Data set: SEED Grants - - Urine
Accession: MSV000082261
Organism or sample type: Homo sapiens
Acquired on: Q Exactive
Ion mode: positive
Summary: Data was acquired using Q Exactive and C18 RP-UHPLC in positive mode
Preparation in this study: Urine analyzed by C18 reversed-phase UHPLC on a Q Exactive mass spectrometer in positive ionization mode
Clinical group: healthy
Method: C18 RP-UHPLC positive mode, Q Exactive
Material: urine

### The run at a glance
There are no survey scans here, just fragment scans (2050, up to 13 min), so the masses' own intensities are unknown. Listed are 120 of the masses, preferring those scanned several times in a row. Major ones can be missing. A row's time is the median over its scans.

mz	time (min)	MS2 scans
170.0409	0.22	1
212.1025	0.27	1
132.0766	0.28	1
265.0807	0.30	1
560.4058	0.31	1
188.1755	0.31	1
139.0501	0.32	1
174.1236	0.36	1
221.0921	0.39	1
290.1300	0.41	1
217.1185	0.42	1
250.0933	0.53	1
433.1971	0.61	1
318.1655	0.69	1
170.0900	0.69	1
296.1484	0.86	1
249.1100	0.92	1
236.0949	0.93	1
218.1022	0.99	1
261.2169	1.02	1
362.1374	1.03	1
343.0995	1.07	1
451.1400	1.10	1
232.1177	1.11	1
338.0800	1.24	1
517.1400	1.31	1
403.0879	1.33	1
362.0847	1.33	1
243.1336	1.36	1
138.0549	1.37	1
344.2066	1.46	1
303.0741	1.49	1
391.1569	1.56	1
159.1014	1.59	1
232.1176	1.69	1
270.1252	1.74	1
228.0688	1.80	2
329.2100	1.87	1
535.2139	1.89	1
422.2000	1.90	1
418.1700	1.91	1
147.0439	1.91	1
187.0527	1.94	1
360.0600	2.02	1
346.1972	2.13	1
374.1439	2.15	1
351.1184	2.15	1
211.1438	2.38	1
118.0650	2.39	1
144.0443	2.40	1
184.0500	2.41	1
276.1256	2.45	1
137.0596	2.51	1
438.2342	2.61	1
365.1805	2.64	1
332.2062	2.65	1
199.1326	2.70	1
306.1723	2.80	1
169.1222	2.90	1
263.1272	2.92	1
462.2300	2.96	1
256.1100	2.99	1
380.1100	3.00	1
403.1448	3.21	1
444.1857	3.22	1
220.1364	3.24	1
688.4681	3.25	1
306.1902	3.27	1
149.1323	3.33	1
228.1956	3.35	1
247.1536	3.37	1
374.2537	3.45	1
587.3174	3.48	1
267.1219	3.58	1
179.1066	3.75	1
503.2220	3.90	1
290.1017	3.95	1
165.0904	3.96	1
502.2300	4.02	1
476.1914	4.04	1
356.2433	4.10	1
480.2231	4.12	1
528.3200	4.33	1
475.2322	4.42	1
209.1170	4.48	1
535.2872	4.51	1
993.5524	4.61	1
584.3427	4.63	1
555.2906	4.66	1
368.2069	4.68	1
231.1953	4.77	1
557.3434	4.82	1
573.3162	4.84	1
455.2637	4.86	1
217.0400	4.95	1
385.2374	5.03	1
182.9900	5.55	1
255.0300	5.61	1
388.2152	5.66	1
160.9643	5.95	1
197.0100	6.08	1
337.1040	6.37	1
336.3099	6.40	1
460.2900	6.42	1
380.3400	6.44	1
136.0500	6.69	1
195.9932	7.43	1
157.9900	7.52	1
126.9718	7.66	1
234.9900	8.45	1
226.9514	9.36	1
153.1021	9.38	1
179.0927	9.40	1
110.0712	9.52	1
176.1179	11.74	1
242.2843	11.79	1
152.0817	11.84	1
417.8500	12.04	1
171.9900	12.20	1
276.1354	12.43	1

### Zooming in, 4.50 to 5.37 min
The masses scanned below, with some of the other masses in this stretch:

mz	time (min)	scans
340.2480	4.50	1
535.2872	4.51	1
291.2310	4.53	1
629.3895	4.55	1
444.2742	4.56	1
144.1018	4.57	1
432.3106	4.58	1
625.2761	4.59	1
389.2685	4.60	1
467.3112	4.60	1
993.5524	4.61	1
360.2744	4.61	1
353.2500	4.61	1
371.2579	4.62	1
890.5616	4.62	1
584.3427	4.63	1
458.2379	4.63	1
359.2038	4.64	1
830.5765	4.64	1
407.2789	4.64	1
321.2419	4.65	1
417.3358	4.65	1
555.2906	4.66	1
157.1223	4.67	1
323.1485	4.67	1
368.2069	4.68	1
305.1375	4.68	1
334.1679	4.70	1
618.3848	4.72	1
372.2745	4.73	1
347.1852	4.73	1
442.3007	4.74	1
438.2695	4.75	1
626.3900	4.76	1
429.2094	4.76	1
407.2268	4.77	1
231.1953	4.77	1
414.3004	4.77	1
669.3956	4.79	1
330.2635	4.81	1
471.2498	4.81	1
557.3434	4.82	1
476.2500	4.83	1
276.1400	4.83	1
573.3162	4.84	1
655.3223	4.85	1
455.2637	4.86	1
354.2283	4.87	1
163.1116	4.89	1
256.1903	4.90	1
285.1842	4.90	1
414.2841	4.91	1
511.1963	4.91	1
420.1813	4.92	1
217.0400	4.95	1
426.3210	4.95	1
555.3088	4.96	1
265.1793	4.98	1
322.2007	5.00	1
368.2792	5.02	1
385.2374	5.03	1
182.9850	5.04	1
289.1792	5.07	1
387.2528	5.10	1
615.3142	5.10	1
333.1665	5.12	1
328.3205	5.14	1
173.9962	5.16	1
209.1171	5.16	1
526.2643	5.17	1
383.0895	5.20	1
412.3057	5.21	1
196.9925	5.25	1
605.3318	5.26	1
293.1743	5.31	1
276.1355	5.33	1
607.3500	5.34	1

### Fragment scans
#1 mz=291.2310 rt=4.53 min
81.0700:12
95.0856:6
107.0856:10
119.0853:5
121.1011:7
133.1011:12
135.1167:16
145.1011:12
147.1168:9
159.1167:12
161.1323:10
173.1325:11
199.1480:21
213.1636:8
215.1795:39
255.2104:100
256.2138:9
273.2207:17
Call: Ion formula C19H31O2+; adduct and structure open. Estimated probability 1.00.
Annotated peaks: 273.2207 C19H29O+ loss of H2O | 255.2104 C19H27+ loss of 2 H2O | 215.1795 C16H23+ loss of C3H8O2 | 213.1636 C16H21+ | 173.1325 C13H17+ | 161.1323 C12H17+ | 159.1167 C12H15+ | 147.1168 C11H15+ | 145.1011 C11H13+ | 135.1167 C10H15+ | 133.1011 C10H13+ | 121.1011 C9H13+ | 119.0853 C9H11+ | 107.0856 C8H11+ | 95.0856 C7H11+ | 81.0700 C6H9+

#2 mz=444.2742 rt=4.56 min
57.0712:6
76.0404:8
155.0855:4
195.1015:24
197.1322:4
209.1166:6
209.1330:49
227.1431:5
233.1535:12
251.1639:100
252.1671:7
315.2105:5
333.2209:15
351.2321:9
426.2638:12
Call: Ion formula C26H38NO5+; adduct and structure open. Estimated probability 0.93.
Annotated peaks: 426.2638 C26H36NO4+ loss of H2O | 351.2321 C24H31O2+ loss of C2H7NO3 | 333.2209 C24H29O+ | 315.2105 C24H27+ | 251.1639 C15H23O3+ | 233.1535 C15H21O2+ | 227.1431 C16H19O+ | 209.1330 C16H17+ | 209.1166 C12H17O3+ | 197.1322 C15H17+ | 195.1015 C11H15O3+ | 155.0855 C12H11+

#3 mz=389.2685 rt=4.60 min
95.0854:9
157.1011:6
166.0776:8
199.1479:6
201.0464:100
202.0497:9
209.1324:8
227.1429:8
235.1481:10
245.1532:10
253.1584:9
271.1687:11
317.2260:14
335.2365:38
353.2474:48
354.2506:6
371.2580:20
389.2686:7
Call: Ion formula C24H37O4+; adduct and structure open. Estimated probability 1.00. Likely class: Steroids and steroid derivatives.
Annotated peaks: 389.2686 precursor | 371.2580 C24H35O3+ loss of H2O | 353.2474 C24H33O2+ loss of 2 H2O | 335.2365 C24H31O+ loss of 3 H2O | 317.2260 C24H29+ | 271.1687 C18H23O2+ | 245.1532 C16H21O2+ | 227.1429 C16H19O+ | 209.1324 C16H17+ | 199.1479 C15H19+ | 157.1011 C12H13+ | 95.0854 C7H11+

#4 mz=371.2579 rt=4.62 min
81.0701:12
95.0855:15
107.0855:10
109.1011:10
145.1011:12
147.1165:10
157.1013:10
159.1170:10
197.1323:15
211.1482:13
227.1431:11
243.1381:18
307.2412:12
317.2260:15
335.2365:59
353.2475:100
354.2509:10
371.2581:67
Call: Ion formula C24H35O3+; adduct and structure open. Estimated probability 1.00.
Annotated peaks: 371.2581 precursor | 353.2475 C24H33O2+ loss of H2O | 335.2365 C24H31O+ loss of 2 H2O | 317.2260 C24H29+ loss of 3 H2O | 307.2412 C23H31+ loss of CH2O2 + H2O | 243.1381 C16H19O2+ | 227.1431 C16H19O+ | 211.1482 C16H19+ | 197.1323 C15H17+ | 159.1170 C12H15+ | 157.1013 C12H13+ | 147.1165 C11H15+ | 145.1011 C11H13+ | 109.1011 C8H13+ | 107.0855 C8H11+ | 95.0855 C7H11+ | 81.0701 C6H9+

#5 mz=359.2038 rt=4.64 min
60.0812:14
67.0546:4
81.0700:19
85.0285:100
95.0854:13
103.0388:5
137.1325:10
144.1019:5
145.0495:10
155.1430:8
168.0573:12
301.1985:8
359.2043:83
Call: Tentative composition C16H32NaO7+. This spectrum alone may not be enough to confirm it. Estimated probability 0.68.
Annotated peaks: 359.2043 precursor | 301.1985 C14H30NaO5+ loss of C2H2O2 | 155.1430 C10H19O+ | 145.0495 C6H9O4+ | 137.1325 C10H17+ | 103.0388 C4H7O3+ | 95.0854 C7H11+ | 85.0285 C4H5O2+ | 81.0700 C6H9+ | 67.0546 C5H7+

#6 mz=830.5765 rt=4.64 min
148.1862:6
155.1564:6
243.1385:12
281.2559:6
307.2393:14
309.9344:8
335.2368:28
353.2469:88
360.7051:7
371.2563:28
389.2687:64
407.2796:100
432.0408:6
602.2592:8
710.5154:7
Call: Tentatively 3-alpha-7-beta-12-keto, CC(CCC(=O)O)C1CCC2C3C(O)CC4CC(O)CCC4(C)C3CC(=O)C12C (C24H38O5, [2M+NH4]+). This ion alone may not settle the call. Estimated probability 0.69.
Annotated peaks: 710.5154 C47H68NO4+ | 407.2796 C24H39O5+ | 389.2687 C24H37O4+ | 371.2563 C24H35O3+ | 353.2469 C24H33O2+ | 335.2368 C24H31O+ | 243.1385 C16H19O2+

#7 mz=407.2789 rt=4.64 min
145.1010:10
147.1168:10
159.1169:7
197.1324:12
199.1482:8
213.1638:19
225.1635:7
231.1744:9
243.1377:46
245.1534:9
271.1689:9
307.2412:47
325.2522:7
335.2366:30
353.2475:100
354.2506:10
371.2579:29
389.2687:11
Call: Elutes with scan 6, and together they fit one molecule, C24H38O5, as [2M+NH4]+ there and [M+H]+ here. [M+H]+, C24H38O5, CC(CCC(=O)O)C1CCC2C3C(O)CC4CC(O)CCC4(C)C3CC(=O)C12C, 3-alpha-7-beta-12-keto [level 2].
Annotated peaks: 389.2687 C24H37O4+ loss of H2O | 371.2579 C24H35O3+ loss of 2 H2O | 353.2475 C24H33O2+ loss of 3 H2O | 335.2366 C24H31O+ | 325.2522 C23H33O+ | 307.2412 C23H31+ | 245.1534 C16H21O2+ | 231.1744 C16H23O+ | 213.1638 C16H21+ | 199.1482 C15H19+ | 197.1324 C15H17+ | 159.1169 C12H15+ | 147.1168 C11H15+ | 145.1010 C11H13+

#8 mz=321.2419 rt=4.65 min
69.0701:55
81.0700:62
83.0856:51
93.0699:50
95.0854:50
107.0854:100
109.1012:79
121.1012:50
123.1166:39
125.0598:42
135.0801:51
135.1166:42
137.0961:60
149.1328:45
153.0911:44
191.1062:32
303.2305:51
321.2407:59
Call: Ion formula C20H33O3+; adduct and structure open. Estimated probability 1.00.
Annotated peaks: 321.2407 precursor | 303.2305 C20H31O2+ loss of H2O | 191.1062 C12H15O2+ | 153.0911 C9H13O2+ | 149.1328 C11H17+ | 137.0961 C9H13O+ | 135.1166 C10H15+ | 135.0801 C9H11O+ | 125.0598 C7H9O2+ | 123.1166 C9H15+ | 121.1012 C9H13+ | 109.1012 C8H13+ | 107.0854 C8H11+ | 95.0854 C7H11+ | 93.0699 C7H9+ | 83.0856 C6H11+ | 81.0700 C6H9+ | 69.0701 C5H9+

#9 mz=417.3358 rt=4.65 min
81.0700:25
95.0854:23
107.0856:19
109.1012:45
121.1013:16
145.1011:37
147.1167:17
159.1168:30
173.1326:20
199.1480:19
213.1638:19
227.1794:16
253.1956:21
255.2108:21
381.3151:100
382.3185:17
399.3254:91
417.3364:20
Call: Ion formula C27H45O3+; adduct and structure open. Estimated probability 1.00.
Annotated peaks: 417.3364 precursor | 399.3254 C27H43O2+ loss of H2O | 381.3151 C27H41O+ loss of 2 H2O | 255.2108 C19H27+ | 227.1794 C17H23+ | 213.1638 C16H21+ | 199.1480 C15H19+ | 173.1326 C13H17+ | 159.1168 C12H15+ | 147.1167 C11H15+ | 145.1011 C11H13+ | 121.1013 C9H13+ | 109.1012 C8H13+ | 107.0856 C8H11+ | 95.0854 C7H11+ | 81.0700 C6H9+

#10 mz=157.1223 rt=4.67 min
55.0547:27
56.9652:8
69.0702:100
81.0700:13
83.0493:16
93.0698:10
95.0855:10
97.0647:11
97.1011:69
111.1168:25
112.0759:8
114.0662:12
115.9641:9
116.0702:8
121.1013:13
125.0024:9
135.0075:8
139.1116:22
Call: Ion formula C9H17O2+; adduct and structure open. Estimated probability 1.00.
Annotated peaks: 139.1116 C9H15O+ loss of H2O | 121.1013 C9H13+ loss of 2 H2O | 111.1168 C8H15+ loss of CH2O2 | 97.1011 C7H13+ loss of C2H4O2 | 97.0647 C6H9O+ loss of C3H8O | 95.0855 C7H11+ loss of C2H6O2 | 93.0698 C7H9+ | 83.0493 C5H7O+ loss of C4H10O | 81.0700 C6H9+ loss of C3H8O2 | 69.0702 C5H9+ loss of C4H8O2 | 55.0547 C4H7+

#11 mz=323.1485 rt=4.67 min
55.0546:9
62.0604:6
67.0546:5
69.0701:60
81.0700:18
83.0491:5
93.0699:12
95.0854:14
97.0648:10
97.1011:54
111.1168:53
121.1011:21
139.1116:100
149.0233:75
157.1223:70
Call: Likely formula C17H22O6 ([M+H]+, ion C17H23O6+). Estimated probability 0.99.
Annotated peaks: 157.1223 C9H17O2+ | 149.0233 C8H5O3+ | 139.1116 C9H15O+ | 121.1011 C9H13+ | 111.1168 C8H15+ | 97.1011 C7H13+ | 97.0648 C6H9O+ | 95.0854 C7H11+ | 93.0699 C7H9+ | 83.0491 C5H7O+ | 81.0700 C6H9+ | 69.0701 C5H9+ | 67.0546 C5H7+ | 55.0546 C4H7+
Structure candidates for C17H22O6 [M+H]+, most likely first: mono(6-carboxy-2-methylheptyl) phthalate, CC(CCCC(C)C(=O)O)COC(=O)c1ccccc1C(=O)O: 8% | Mono-carboxy isooctyl phthalate, CC(CCCCCCC(=O)O)OC(=O)c1ccccc1C(=O)O: 4% | other: 88%

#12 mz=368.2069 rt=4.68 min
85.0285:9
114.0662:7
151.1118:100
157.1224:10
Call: Tentative composition C19H30NO6+. Estimated probability 0.61.
Annotated peaks: 157.1224 C9H17O2+ | 151.1118 C10H15O+ | 85.0285 C4H5O2+

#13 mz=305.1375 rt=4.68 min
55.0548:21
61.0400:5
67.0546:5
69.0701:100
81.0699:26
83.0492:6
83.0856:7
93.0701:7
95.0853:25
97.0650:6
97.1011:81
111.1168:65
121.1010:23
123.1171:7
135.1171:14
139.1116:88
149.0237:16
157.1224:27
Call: Elutes with scan 11, and the two masses fit one molecule, C17H22O6, as [M+H]+ there and [M+H-H2O]+ here. That would make the ion C17H21O5+.
Annotated peaks: 157.1224 C9H17O2+ | 149.0237 C8H5O3+ | 139.1116 C9H15O+ | 135.1171 C10H15+ | 123.1171 C9H15+ | 121.1010 C9H13+ | 111.1168 C8H15+ | 97.1011 C7H13+ | 97.0650 C6H9O+ | 95.0853 C7H11+ | 93.0701 C7H9+ | 83.0856 C6H11+ | 83.0492 C5H7O+ | 81.0699 C6H9+ | 69.0701 C5H9+ | 67.0546 C5H7+ | 55.0548 C4H7+

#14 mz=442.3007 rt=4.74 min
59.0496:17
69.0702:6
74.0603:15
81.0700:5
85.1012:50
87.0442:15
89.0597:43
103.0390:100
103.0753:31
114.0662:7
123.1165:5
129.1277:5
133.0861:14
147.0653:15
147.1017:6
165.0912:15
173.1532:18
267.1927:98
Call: Small ions: 147.1017 C7H15O3+, 133.0861 C6H13O3+, 129.1277 C8H17O+, 123.1165 C9H15+, 114.0662 C4H8N3O+, 103.0753 C5H11O2+, 103.0390 C4H7O3+, 89.0597 C4H9O2+, 87.0442 C4H7O2+, 85.1012 C6H13+, 81.0700 C6H9+, 74.0603 C3H8NO+, 69.0702 C5H9+, 59.0496 C3H7O+. Commonly read as 89.0597 (polyethylene glycol unit), though other structures fit. No confident formula. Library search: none.

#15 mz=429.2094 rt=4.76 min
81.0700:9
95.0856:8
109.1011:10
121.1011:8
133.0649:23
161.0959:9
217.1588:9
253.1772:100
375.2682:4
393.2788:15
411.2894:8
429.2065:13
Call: Likely formula C19H34O9 ([M+Na]+, ion C19H34NaO9+). Estimated probability 0.87. Likely class: Fatty Acyls. This ion alone may not settle the call.
Annotated peaks: 429.2065 precursor | 253.1772 C13H26NaO3+ | 217.1588 C15H21O+ | 161.0959 C11H13O+ | 133.0649 C9H9O+ | 121.1011 C9H13+ | 109.1011 C8H13+ | 95.0856 C7H11+ | 81.0700 C6H9+

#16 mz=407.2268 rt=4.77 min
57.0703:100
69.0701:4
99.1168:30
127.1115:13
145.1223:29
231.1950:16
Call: Elutes with scan 15, and the two masses fit one molecule, C19H34O9, as [M+Na]+ there and [M+H]+ here. So this ion is probably C19H35O9+.
Annotated peaks: 231.1950 C13H27O3+ | 145.1223 C8H17O2+ | 127.1115 C8H15O+ | 99.1168 C7H15+ | 69.0701 C5H9+ | 57.0703 C4H9+
Structure candidates for C19H34O9 [M+H]+, most likely first: CCCCC(CC)C(=O)OCC(C)(C)COC1OC(C(=O)O)C(O)C(O)C1O (in silico): 11% | other: 89%

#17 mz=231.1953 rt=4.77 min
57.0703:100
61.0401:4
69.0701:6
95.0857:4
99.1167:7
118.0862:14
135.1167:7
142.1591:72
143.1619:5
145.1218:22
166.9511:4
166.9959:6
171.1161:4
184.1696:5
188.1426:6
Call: Likely formula C13H26O3 ([M+H]+, ion C13H27O3+). Estimated probability 0.99.
Annotated peaks: 145.1218 C8H17O2+ loss of C5H10O | 135.1167 C10H15+ | 99.1167 C7H15+ | 95.0857 C7H11+ | 69.0701 C5H9+ | 57.0703 C4H9+

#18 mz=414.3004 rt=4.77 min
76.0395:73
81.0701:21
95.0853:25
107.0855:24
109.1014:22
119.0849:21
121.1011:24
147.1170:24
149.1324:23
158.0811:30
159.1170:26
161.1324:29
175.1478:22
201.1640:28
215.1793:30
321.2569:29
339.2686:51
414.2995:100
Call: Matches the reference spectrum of Glycoursodeoxycholic acid. Formula C26H43NO5, ion [M+H-2H2O]+, structure CC(CCC(=O)NCC(=O)O)C1CCC2C3C(O)CC4CC(O)CCC4(C)C3CCC12C. Could also be glycodeoxycholic acid (CC(CCC(=O)NCC(=O)O)C1CCC2C3CCC4CC(O)CCC4(C)C3CC(O)C12C).
Annotated peaks: 414.2995 precursor | 339.2686 C24H35O+ loss of C2H5NO2 | 321.2569 C24H33+ loss of C2H7NO3 | 215.1793 C16H23+ | 201.1640 C15H21+ | 175.1478 C13H19+ | 161.1324 C12H17+ | 159.1170 C12H15+ | 158.0811 C7H12NO3+ | 149.1324 C11H17+ | 147.1170 C11H15+ | 121.1011 C9H13+ | 119.0849 C9H11+ | 109.1014 C8H13+ | 107.0855 C8H11+ | 95.0853 C7H11+ | 81.0701 C6H9+ | 76.0395 C2H6NO2+

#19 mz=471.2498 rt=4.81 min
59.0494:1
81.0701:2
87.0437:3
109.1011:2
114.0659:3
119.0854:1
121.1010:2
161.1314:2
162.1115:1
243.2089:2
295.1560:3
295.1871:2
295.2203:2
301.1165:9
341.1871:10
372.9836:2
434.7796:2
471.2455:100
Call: Small ions: 121.1010 C9H13+, 119.0854 C9H11+, 114.0659 C4H8N3O+, 109.1011 C8H13+, 87.0437 C4H7O2+, 81.0701 C6H9+, 59.0494 C3H7O+. No confident formula. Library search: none.

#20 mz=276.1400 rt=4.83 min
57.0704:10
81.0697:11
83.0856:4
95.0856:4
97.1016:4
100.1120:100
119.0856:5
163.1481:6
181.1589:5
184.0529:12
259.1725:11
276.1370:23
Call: Small ions: 163.1481 C12H19+, 119.0856 C9H11+, 100.1120 C6H14N+, 81.0697 C6H9+, 57.0704 C4H9+. Tentative formulas, best first: C16H22NOS+, score 0.10. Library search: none.

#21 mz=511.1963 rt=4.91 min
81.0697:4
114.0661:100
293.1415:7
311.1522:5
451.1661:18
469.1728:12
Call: Small ions: 114.0661 C4H8N3O+. Tentative formulas, best first: C21H31N6O7S+, score 0.09. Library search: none.

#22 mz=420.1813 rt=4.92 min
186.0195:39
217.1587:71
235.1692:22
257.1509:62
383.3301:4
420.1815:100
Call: Likely formula C20H31NO5S ([M+Na]+, ion C20H31NNaO5S+). Estimated probability 0.74.
Annotated peaks: 420.1815 precursor | 257.1509 C15H22NaO2+ | 235.1692 C15H23O2+ | 217.1587 C15H21O+

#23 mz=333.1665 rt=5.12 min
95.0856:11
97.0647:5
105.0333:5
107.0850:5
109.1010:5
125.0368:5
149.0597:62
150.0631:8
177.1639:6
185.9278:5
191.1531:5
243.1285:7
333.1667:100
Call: Tentative composition C17H26NaO5+. This ion alone may not settle the call. Estimated probability 0.89.
Annotated peaks: 333.1667 precursor | 177.1639 C13H21+ | 149.0597 C9H9O2+ | 109.1010 C8H13+ | 107.0850 C8H11+ | 105.0333 C7H5O+ | 97.0647 C6H9O+ | 95.0856 C7H11+

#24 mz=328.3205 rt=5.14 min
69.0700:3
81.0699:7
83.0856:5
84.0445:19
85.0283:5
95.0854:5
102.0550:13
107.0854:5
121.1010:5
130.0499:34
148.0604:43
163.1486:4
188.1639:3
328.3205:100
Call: Small ions: 121.1010 C9H13+, 107.0854 C8H11+, 102.0550 C4H8NO2+, 95.0854 C7H11+, 85.0283 C4H5O2+, 84.0445 C4H6NO+, 83.0856 C6H11+, 81.0699 C6H9+, 69.0700 C5H9+. Commonly read as 84.0445 (glutamate or glutamine fragment), though other structures fit. No confident formula. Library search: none.

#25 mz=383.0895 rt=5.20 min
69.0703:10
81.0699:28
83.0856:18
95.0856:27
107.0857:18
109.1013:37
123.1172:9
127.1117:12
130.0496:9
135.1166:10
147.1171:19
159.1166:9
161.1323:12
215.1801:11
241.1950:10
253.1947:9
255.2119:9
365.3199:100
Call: Small ions: 161.1323 C12H17+, 159.1166 C12H15+, 147.1171 C11H15+, 135.1166 C10H15+, 130.0496 C5H8NO3+, 127.1117 C8H15O+, 123.1172 C9H15+, 109.1013 C8H13+, 107.0857 C8H11+, 95.0856 C7H11+, 83.0856 C6H11+, 81.0699 C6H9+, 69.0703 C5H9+. No confident formula. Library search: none.

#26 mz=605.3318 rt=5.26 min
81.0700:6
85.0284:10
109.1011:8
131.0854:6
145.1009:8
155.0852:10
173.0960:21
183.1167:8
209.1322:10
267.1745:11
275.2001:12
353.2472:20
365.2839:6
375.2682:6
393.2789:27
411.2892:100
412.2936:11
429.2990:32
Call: Tentative composition C33H49O10+. This ion alone may not settle the call. Estimated probability 0.67.
Annotated peaks: 429.2990 C27H41O4+ | 411.2892 C27H39O3+ | 393.2789 C27H37O2+ | 375.2682 C27H35O+ | 365.2839 C26H37O+ | 353.2472 C24H33O2+ | 275.2001 C18H27O2+ | 267.1745 C19H23O+ | 209.1322 C16H17+ | 183.1167 C14H15+ | 173.0960 C12H13O+ | 155.0852 C12H11+ | 145.1009 C11H13+ | 131.0854 C10H11+ | 109.1011 C8H13+ | 85.0284 C4H5O2+ | 81.0700 C6H9+

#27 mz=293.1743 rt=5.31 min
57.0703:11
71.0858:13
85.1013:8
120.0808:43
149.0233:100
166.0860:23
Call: Small ions: 120.0808 C8H10N+, 85.1013 C6H13+, 71.0858 C5H11+, 57.0703 C4H9+. Commonly read as 120.0808 (phenylalanine immonium), though other structures fit. No confident formula. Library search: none.

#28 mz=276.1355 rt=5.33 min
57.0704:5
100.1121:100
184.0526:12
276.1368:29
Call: Tentative formulas, best first: C12H23NO4P+, score 0.53. Top candidate: [M+H]+ of C12H22NO4P. Under C12H23NO4P+: assigned product ions: 100.1121 C6H14N+, 57.0704 C4H9+. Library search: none.

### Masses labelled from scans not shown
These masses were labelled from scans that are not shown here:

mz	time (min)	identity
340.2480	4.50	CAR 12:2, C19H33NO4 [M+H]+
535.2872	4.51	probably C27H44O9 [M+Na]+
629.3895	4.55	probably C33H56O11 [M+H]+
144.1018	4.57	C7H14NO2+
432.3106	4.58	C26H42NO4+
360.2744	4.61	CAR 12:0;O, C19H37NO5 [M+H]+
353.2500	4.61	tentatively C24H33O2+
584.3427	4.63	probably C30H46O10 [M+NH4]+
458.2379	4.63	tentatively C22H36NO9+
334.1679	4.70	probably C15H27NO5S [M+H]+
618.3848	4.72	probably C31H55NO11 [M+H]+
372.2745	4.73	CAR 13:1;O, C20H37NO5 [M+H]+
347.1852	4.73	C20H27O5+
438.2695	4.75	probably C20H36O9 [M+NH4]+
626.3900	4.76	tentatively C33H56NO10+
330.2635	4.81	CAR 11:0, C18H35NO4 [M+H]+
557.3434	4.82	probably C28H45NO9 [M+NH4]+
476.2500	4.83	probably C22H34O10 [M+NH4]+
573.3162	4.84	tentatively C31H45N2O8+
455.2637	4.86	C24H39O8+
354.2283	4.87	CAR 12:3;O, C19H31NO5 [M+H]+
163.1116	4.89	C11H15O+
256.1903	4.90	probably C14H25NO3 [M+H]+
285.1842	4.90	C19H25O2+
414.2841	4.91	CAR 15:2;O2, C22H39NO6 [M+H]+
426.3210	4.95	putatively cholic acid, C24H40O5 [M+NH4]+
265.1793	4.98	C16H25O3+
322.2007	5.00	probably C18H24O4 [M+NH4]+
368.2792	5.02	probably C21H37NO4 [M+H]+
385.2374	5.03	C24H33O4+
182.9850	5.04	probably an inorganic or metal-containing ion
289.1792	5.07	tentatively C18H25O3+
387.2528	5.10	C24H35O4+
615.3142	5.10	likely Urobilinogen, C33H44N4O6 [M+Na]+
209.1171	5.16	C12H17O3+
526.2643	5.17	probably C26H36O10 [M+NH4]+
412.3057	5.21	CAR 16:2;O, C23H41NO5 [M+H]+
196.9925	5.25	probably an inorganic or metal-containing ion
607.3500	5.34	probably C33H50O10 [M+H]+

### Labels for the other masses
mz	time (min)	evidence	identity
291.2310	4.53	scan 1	C19H31O2+
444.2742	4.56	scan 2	C26H38NO5+
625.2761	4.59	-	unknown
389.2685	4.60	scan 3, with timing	probably [M+H-H2O]+ of the molecule that gives 407.2789 (putatively 3-alpha-7-beta-12-keto)
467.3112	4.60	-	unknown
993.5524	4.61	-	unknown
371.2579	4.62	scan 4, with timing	probably [M+H-2H2O]+ of the molecule that gives 407.2789 (putatively 3-alpha-7-beta-12-keto)
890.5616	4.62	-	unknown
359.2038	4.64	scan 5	tentatively C16H32NaO7+
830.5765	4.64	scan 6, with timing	probably [2M+NH4]+ of the molecule that gives 407.2789 (putatively 3-alpha-7-beta-12-keto)
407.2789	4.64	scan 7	putatively 3-alpha-7-beta-12-keto, C24H38O5 [M+H]+
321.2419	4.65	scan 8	C20H33O3+
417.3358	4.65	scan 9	C27H45O3+
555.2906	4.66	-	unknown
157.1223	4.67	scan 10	C9H17O2+
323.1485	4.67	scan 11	probably C17H22O6 [M+H]+
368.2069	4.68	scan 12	tentatively C19H30NO6+
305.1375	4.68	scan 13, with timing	probably [M+H-H2O]+ of the molecule that gives 323.1485 (C17H22O6)
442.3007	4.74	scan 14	unknown
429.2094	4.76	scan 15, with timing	probably [M+Na]+ of the molecule that gives 407.2268 (C19H34O9)
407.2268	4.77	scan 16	probably C19H34O9 [M+H]+
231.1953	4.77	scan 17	probably C13H26O3 [M+H]+
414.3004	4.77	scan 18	putatively Glycoursodeoxycholic acid or an isomer, C26H43NO5 [M+H-2H2O]+
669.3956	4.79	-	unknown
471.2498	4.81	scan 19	unknown
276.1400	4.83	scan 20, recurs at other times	unknown (perhaps background, or a peak's tail)
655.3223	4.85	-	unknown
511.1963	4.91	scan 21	unknown
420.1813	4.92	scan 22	probably C20H31NO5S [M+Na]+
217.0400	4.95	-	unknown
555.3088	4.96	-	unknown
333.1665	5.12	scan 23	tentatively C17H26NaO5+
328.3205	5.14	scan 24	unknown
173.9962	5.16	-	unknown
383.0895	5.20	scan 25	unknown
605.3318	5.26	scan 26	tentatively C33H49O10+
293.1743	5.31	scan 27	unknown
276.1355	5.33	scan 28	unknown

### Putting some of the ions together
- At 4.64 min, 4 masses probably come from one molecule, putatively 3-alpha-7-beta-12-keto (C24H38O5): 407.2789 [M+H]+, 389.2685 [M+H-H2O]+, 371.2579 [M+H-2H2O]+ and 830.5765 [2M+NH4]+.
- At 4.67 min, 2 masses probably come from one molecule, C17H22O6: 323.1485 [M+H]+ and 305.1375 [M+H-H2O]+.
- At 4.77 min, 2 masses probably come from one molecule, C19H34O9: 407.2268 [M+H]+ and 429.2094 [M+Na]+.